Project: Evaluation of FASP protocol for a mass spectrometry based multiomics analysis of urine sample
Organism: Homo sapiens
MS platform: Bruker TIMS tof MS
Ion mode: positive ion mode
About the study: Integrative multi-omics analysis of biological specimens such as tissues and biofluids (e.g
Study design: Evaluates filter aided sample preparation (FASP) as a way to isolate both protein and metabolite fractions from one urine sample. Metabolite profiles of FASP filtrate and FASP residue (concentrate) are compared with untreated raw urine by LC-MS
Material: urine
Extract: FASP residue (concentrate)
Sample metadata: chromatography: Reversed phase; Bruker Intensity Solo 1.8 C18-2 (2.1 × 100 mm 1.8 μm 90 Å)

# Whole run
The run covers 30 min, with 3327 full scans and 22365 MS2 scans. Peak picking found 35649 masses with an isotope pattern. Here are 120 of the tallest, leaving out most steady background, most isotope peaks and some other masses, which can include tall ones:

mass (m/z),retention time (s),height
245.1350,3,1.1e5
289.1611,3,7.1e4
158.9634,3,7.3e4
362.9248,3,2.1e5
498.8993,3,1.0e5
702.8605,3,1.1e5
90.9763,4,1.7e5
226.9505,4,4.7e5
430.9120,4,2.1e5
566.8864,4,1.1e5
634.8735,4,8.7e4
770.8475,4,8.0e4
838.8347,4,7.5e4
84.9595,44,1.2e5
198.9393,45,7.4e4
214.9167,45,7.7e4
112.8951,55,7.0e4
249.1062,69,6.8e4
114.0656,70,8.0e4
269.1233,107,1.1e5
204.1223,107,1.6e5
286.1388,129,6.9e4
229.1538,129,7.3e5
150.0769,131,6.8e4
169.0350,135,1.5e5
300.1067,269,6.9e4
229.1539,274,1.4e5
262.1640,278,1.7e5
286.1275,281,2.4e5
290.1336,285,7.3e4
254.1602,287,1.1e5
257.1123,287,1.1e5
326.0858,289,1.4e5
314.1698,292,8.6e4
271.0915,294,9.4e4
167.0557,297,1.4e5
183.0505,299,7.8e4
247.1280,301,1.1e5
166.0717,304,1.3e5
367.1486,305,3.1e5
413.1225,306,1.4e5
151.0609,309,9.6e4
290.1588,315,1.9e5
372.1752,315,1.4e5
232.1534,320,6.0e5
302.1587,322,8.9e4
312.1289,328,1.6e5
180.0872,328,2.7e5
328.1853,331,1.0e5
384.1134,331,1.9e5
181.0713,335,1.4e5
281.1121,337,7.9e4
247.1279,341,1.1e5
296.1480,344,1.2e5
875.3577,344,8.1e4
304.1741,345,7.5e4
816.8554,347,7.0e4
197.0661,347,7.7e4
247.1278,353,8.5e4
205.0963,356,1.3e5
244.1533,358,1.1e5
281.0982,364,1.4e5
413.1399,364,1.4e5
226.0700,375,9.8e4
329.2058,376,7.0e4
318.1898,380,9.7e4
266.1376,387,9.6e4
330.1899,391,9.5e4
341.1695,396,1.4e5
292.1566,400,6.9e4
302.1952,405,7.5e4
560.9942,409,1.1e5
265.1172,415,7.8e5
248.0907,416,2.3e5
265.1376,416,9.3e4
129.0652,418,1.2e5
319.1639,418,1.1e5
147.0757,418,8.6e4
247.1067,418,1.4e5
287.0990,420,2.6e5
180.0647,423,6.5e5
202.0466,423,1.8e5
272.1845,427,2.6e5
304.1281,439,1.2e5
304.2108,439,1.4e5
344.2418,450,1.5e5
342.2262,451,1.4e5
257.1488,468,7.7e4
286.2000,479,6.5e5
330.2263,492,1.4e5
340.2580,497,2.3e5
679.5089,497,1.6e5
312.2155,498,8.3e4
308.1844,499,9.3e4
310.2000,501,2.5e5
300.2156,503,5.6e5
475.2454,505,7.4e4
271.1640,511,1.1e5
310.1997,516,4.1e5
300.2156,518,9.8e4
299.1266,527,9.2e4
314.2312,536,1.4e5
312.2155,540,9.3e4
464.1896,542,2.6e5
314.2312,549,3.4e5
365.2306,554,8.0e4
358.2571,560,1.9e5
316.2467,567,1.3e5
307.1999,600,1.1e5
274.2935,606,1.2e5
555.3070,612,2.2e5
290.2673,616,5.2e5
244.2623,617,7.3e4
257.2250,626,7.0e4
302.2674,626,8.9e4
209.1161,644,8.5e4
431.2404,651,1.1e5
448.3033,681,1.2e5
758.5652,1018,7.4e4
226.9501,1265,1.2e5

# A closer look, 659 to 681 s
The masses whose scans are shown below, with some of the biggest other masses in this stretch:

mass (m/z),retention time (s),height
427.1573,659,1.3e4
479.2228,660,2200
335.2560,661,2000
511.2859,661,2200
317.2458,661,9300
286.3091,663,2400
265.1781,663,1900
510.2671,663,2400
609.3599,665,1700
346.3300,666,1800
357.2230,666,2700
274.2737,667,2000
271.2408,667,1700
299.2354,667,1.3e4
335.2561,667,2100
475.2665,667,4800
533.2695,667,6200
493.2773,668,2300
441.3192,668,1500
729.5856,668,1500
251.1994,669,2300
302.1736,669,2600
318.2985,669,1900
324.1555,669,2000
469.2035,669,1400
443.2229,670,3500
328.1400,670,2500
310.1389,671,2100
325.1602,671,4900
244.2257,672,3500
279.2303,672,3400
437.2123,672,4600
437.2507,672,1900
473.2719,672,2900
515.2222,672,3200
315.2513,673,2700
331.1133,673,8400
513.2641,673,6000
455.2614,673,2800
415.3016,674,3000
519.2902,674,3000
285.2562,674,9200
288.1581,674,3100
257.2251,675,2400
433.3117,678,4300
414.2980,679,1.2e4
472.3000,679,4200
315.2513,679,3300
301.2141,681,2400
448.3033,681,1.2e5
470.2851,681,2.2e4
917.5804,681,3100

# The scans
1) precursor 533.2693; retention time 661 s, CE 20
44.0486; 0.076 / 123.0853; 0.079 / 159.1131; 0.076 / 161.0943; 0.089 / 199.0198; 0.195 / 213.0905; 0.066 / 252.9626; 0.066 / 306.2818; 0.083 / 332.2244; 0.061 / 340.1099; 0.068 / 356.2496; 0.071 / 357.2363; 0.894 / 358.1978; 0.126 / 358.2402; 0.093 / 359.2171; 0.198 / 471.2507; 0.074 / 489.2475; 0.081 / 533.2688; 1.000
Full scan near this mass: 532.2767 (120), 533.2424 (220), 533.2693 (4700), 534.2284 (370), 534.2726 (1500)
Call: Tentative composition C27H42NaO9+.

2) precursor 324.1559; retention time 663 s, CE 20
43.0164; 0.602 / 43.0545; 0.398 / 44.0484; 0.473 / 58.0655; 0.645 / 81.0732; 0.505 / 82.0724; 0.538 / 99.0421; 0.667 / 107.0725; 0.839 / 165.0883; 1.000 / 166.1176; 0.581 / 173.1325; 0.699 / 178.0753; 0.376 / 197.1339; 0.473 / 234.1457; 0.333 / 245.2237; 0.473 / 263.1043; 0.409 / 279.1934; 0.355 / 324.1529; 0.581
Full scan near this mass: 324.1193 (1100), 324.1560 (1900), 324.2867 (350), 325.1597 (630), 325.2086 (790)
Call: By mass alone: 58.0655 C3H8N+, 43.0545 C3H7+. The spectrum may be mixed.

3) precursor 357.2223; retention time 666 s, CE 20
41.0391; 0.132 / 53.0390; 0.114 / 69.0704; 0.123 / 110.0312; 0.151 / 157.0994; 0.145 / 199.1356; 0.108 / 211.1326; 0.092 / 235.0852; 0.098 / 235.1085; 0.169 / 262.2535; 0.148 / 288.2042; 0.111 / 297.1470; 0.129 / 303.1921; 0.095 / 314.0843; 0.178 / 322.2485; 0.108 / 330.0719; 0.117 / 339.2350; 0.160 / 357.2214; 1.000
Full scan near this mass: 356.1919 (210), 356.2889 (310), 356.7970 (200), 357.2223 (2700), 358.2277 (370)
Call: Neutral losses: 3 H2O to 303.1921. By mass alone: 53.0390 C4H5+.

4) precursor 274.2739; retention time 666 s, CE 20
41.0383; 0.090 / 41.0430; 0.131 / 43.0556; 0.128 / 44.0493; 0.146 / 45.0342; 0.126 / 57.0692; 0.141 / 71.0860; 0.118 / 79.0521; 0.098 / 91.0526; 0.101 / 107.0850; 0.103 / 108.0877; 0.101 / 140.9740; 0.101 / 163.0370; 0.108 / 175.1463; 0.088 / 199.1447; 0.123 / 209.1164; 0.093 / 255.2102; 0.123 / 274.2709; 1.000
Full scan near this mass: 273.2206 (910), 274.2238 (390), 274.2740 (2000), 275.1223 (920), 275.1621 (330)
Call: By mass alone: 57.0692 C4H9+, 44.0493 C2H6N+, 41.0383 C3H5+.

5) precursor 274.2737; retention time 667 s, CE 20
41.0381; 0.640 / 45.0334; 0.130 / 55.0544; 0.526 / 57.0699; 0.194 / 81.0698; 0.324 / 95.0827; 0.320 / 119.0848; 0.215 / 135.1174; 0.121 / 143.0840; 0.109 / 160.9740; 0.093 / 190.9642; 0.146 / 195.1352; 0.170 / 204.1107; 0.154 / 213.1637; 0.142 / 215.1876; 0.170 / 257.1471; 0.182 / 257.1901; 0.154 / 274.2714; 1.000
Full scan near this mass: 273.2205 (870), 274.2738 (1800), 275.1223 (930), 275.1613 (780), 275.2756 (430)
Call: Tentative composition C16H36NO2+. A better scan would help confirm this.

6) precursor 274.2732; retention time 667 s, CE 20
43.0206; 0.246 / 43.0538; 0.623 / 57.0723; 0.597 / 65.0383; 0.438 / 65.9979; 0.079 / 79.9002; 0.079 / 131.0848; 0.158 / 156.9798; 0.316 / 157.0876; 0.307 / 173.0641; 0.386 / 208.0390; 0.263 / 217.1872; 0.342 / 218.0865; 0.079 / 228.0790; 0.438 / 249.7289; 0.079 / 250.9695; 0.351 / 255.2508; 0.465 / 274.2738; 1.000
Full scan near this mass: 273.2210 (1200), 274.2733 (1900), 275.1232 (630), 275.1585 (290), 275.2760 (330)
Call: Tentative composition C16H36NO2+. Some main peaks are unassigned, so the spectrum may be mixed.

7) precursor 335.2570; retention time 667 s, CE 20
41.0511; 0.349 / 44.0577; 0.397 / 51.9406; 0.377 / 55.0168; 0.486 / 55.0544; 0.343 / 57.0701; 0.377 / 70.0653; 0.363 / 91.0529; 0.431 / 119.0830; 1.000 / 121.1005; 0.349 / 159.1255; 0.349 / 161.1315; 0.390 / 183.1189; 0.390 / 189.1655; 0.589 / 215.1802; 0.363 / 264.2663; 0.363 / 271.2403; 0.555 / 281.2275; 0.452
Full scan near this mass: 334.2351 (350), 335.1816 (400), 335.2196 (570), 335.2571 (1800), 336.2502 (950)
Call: Neutral losses: CH2O2 + H2O to 271.2403. By mass alone: 161.1315 C12H17+, 121.1005 C9H13+, 70.0653 C4H8N+, 57.0701 C4H9+, 55.0544 C4H7+. Often a marker: 70.0653 (proline immonium); isomers are possible.

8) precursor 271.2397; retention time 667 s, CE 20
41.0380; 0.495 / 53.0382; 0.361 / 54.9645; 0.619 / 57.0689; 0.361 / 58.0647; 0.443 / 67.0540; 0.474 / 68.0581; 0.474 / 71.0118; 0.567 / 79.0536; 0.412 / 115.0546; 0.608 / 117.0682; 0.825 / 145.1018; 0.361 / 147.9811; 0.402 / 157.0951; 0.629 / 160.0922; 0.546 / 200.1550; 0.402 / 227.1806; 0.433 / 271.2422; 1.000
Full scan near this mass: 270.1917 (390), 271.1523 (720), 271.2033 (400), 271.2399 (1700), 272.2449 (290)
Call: By mass alone: 79.0536 C6H7+, 67.0540 C5H7+, 58.0647 C3H8N+, 53.0382 C4H5+, 41.0380 C3H5+. The spectrum may be mixed.

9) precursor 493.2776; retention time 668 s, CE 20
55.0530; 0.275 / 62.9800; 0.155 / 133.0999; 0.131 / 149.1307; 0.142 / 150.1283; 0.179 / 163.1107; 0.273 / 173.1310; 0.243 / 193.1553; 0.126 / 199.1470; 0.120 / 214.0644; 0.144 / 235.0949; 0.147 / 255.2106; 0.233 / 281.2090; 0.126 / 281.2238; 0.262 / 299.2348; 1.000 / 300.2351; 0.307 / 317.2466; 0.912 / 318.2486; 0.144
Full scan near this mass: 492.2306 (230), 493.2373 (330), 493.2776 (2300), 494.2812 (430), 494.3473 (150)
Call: Tentative composition C27H41O8+.
Annotated peaks:
133.0999: C10H13+
163.1107: C11H15O+
173.1310: C13H17+
199.1470: C15H19+
235.0949: C13H15O4+
255.2106: C19H27+
281.2090: C17H29O3+
299.2348: C21H31O+
317.2466: C21H33O2+

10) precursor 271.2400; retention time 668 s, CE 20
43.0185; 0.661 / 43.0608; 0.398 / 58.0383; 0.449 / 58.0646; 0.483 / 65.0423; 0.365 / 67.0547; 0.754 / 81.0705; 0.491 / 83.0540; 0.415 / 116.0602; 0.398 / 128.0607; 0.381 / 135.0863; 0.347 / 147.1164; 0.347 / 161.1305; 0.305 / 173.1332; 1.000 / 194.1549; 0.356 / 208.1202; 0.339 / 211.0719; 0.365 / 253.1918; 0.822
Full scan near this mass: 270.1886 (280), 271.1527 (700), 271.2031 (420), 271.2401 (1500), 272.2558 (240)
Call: By mass alone: 147.1164 C11H15+, 58.0646 C3H8N+. The spectrum may be mixed.

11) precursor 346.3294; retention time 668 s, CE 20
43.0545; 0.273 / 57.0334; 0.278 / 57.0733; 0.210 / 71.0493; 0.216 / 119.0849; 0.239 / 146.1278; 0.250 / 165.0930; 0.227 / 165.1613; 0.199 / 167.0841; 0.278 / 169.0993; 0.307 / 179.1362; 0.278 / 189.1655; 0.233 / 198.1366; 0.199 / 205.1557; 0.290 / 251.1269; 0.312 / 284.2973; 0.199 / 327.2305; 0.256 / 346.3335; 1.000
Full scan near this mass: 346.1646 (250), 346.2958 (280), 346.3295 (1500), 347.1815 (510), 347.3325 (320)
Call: By mass alone: 146.1278 C6H16N3O+, 119.0849 C9H11+, 71.0493 C4H7O+, 57.0334 C3H5O+, 43.0545 C3H7+. The spectrum may be mixed.

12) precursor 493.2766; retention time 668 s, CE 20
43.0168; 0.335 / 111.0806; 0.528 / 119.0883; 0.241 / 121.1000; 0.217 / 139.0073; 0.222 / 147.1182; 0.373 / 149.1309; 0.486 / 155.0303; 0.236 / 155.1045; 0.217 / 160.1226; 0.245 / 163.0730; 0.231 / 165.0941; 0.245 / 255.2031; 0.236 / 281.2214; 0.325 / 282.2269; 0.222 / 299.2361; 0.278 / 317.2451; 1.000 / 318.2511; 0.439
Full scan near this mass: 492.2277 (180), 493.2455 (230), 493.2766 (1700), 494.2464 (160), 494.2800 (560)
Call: Tentative composition C27H41O8+. A better scan would help confirm this. Some main peaks are unassigned, so the spectrum may be mixed.

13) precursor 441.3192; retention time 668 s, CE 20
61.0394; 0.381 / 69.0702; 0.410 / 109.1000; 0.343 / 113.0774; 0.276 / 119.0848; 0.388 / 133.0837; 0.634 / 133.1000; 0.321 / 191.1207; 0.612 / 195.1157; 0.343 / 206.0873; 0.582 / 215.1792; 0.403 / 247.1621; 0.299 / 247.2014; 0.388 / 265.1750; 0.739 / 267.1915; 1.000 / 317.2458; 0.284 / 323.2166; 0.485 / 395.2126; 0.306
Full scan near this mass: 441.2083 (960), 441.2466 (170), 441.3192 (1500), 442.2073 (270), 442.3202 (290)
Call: By mass alone: 119.0848 C9H11+, 69.0702 C5H9+. The spectrum may be mixed.

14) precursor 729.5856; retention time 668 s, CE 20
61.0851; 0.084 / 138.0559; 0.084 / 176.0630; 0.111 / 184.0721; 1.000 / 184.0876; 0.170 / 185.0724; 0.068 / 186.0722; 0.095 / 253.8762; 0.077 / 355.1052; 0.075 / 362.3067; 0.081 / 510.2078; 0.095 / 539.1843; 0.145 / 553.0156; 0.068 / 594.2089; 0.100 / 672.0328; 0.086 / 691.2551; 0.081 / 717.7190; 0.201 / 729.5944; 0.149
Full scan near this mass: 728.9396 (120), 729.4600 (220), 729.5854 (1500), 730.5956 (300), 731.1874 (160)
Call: SM 36:2;O2, C41H81N2O6P, [M+H]+; sphingomyelin by its class-specific fragments.
Annotated peaks:
184.0721: C5H15NO4P+
729.5944: C41H82N2O6P+ precursor

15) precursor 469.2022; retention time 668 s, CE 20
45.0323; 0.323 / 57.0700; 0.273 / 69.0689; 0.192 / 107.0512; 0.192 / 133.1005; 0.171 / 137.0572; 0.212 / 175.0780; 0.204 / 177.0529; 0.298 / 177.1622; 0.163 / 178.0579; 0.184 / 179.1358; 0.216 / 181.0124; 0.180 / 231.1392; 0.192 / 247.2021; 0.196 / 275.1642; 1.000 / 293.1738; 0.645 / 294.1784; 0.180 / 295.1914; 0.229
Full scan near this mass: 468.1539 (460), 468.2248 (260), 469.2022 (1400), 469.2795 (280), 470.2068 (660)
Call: Tentative composition C21H34NaO10+.

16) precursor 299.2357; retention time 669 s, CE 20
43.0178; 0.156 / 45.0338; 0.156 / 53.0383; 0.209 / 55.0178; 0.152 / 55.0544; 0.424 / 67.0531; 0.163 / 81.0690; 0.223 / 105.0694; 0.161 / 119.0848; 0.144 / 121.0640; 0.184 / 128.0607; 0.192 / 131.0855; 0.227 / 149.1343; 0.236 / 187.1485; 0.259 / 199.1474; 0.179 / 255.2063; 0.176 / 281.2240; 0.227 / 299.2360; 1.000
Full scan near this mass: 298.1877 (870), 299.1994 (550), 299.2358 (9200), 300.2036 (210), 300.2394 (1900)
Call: Tentative composition C21H31O+.
Annotated peaks:
43.0178: C2H3O+
45.0338: C2H5O+
53.0383: C4H5+
55.0178: C3H3O+
55.0544: C4H7+
67.0531: C5H7+
81.0690: C6H9+
105.0694: C8H9+
119.0848: C9H11+
121.0640: C8H9O+
128.0607: C10H8+•
131.0855: C10H11+
199.1474: C15H19+
299.2360: C21H31O+ precursor

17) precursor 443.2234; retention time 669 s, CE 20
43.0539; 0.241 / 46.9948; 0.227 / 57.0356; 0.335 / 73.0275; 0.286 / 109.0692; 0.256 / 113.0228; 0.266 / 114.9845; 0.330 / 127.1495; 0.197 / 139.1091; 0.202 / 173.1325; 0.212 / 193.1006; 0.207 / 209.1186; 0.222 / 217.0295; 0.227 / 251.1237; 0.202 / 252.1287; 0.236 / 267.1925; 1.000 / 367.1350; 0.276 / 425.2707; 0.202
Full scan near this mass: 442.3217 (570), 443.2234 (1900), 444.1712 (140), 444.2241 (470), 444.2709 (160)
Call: Neutral losses: C6H8O6 to 267.1925. By mass alone: 173.1325 C13H17+, 113.0228 C5H5O3+, 73.0275 C3H5O2+, 43.0539 C3H7+.

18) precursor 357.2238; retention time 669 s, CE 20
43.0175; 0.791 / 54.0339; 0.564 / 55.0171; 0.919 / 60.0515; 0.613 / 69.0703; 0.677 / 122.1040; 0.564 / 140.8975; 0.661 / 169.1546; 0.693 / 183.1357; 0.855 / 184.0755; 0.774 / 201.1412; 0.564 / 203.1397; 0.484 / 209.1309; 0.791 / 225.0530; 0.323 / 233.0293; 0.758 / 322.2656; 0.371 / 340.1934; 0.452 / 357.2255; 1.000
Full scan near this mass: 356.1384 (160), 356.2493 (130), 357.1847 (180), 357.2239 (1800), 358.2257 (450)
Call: By mass alone: 55.0171 C3H3O+, 54.0339 C3H4N+, 43.0175 C2H3O+. Formula candidates: C18H30N4NaO2+, score 0.36.

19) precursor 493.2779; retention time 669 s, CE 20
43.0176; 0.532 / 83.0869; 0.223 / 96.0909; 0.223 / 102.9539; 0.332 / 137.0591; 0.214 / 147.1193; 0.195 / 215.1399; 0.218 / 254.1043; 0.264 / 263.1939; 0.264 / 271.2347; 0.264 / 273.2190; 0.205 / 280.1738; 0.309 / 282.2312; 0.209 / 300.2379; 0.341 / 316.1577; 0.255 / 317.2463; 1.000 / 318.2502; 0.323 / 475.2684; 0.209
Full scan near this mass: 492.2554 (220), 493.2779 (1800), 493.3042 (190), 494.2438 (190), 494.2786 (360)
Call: Tentative composition C27H41O8+. A better scan would help confirm this.

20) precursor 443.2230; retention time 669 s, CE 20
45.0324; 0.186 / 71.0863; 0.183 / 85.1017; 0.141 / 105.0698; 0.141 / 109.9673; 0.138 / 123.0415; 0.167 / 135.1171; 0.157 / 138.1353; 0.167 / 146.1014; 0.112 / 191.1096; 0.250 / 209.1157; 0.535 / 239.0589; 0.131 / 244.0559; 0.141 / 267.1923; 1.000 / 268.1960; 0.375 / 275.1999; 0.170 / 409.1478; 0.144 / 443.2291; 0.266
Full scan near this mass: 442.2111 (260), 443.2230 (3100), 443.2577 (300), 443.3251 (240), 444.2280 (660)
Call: Neutral losses: C6H8O6 to 267.1923. By mass alone: 105.0698 C8H9+.

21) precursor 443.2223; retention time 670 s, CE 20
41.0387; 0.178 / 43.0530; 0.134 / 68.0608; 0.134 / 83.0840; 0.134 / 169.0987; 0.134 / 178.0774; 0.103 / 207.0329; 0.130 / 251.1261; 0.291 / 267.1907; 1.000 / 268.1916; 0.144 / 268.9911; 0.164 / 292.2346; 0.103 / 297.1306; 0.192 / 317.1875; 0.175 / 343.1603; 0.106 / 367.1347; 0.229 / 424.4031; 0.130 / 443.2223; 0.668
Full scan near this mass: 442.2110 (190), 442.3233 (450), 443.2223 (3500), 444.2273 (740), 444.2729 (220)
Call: Neutral losses: C6H8O6 to 267.1907. By mass alone: 41.0387 C3H5+.

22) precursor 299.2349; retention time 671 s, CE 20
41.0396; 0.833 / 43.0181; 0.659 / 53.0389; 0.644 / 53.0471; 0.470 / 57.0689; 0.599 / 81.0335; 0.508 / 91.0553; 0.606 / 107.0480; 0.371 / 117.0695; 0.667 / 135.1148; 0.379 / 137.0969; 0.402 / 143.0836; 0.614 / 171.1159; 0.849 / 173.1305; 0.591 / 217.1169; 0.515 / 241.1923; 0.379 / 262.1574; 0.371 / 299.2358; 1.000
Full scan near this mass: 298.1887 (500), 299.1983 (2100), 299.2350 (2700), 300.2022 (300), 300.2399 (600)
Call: Tentative composition C21H31O+. A better scan would help confirm this. Some main peaks are unassigned, so the spectrum may be mixed. The spectrum may be mixed.

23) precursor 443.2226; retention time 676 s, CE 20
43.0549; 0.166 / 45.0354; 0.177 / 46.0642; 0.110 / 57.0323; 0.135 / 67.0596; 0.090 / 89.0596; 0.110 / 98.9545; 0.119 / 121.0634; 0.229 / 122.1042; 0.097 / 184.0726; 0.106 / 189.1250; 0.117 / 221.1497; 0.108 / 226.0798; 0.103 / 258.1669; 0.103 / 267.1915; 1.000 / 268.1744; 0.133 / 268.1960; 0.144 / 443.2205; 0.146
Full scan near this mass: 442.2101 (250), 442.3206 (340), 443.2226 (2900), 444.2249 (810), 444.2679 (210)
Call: Neutral losses: C6H8O6 to 267.1915. By mass alone: 89.0596 C4H9O2+.

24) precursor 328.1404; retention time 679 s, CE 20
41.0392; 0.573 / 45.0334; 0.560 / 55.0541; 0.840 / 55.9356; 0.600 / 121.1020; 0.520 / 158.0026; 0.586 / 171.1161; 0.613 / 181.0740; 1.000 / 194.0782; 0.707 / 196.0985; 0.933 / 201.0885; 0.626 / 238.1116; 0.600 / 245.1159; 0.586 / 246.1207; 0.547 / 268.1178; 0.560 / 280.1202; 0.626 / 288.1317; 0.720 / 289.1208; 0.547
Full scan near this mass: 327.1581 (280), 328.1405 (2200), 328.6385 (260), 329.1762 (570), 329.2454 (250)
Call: Neutral losses: C5H8O4 to 196.0985. By mass alone: 171.1161 C13H15+, 55.0541 C4H7+, 45.0334 C2H5O+.

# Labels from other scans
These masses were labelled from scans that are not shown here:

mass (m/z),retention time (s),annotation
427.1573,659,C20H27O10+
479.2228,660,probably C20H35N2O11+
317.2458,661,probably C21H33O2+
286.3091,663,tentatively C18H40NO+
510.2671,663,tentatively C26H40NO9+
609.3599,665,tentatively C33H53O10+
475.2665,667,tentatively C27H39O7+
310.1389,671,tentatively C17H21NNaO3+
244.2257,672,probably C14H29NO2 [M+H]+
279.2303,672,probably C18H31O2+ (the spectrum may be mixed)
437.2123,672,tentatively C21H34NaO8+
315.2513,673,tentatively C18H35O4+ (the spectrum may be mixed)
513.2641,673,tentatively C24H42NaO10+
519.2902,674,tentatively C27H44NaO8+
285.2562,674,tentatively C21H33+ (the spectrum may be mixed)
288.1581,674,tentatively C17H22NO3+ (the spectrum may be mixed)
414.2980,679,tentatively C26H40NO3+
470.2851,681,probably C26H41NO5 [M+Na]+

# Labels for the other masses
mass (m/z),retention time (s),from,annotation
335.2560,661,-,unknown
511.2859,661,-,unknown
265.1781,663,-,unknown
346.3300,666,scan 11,unknown
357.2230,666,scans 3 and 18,unknown
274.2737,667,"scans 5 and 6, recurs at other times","tentatively C16H36NO2+ (perhaps background, or a peak's tail)"
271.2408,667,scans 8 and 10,unknown
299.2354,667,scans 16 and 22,tentatively C21H31O+
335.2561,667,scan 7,unknown
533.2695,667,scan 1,tentatively C27H42NaO9+
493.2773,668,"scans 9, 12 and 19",tentatively C27H41O8+
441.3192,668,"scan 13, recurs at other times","unknown (perhaps background, or a peak's tail)"
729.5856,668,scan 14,"SM 36:2;O2, C41H81N2O6P [M+H]+"
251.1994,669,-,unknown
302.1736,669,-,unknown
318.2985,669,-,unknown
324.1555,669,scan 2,unknown
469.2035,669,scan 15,tentatively C21H34NaO10+
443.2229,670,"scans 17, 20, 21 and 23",unknown
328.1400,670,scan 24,unknown
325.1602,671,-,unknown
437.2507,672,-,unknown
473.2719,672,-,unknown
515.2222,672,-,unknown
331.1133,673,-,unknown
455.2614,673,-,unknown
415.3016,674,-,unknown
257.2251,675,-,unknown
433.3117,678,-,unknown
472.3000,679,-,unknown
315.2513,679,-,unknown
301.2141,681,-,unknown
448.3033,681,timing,probably [M+H]+ of the molecule that gives 470.2851 (C26H41NO5)
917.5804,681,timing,probably [2M+Na]+ of the molecule that gives 470.2851 (C26H41NO5)

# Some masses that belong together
- At 681 s, 3 masses probably come from one molecule, C26H41NO5: 470.2851 [M+Na]+, 448.3033 [M+H]+ and 917.5804 [2M+Na]+.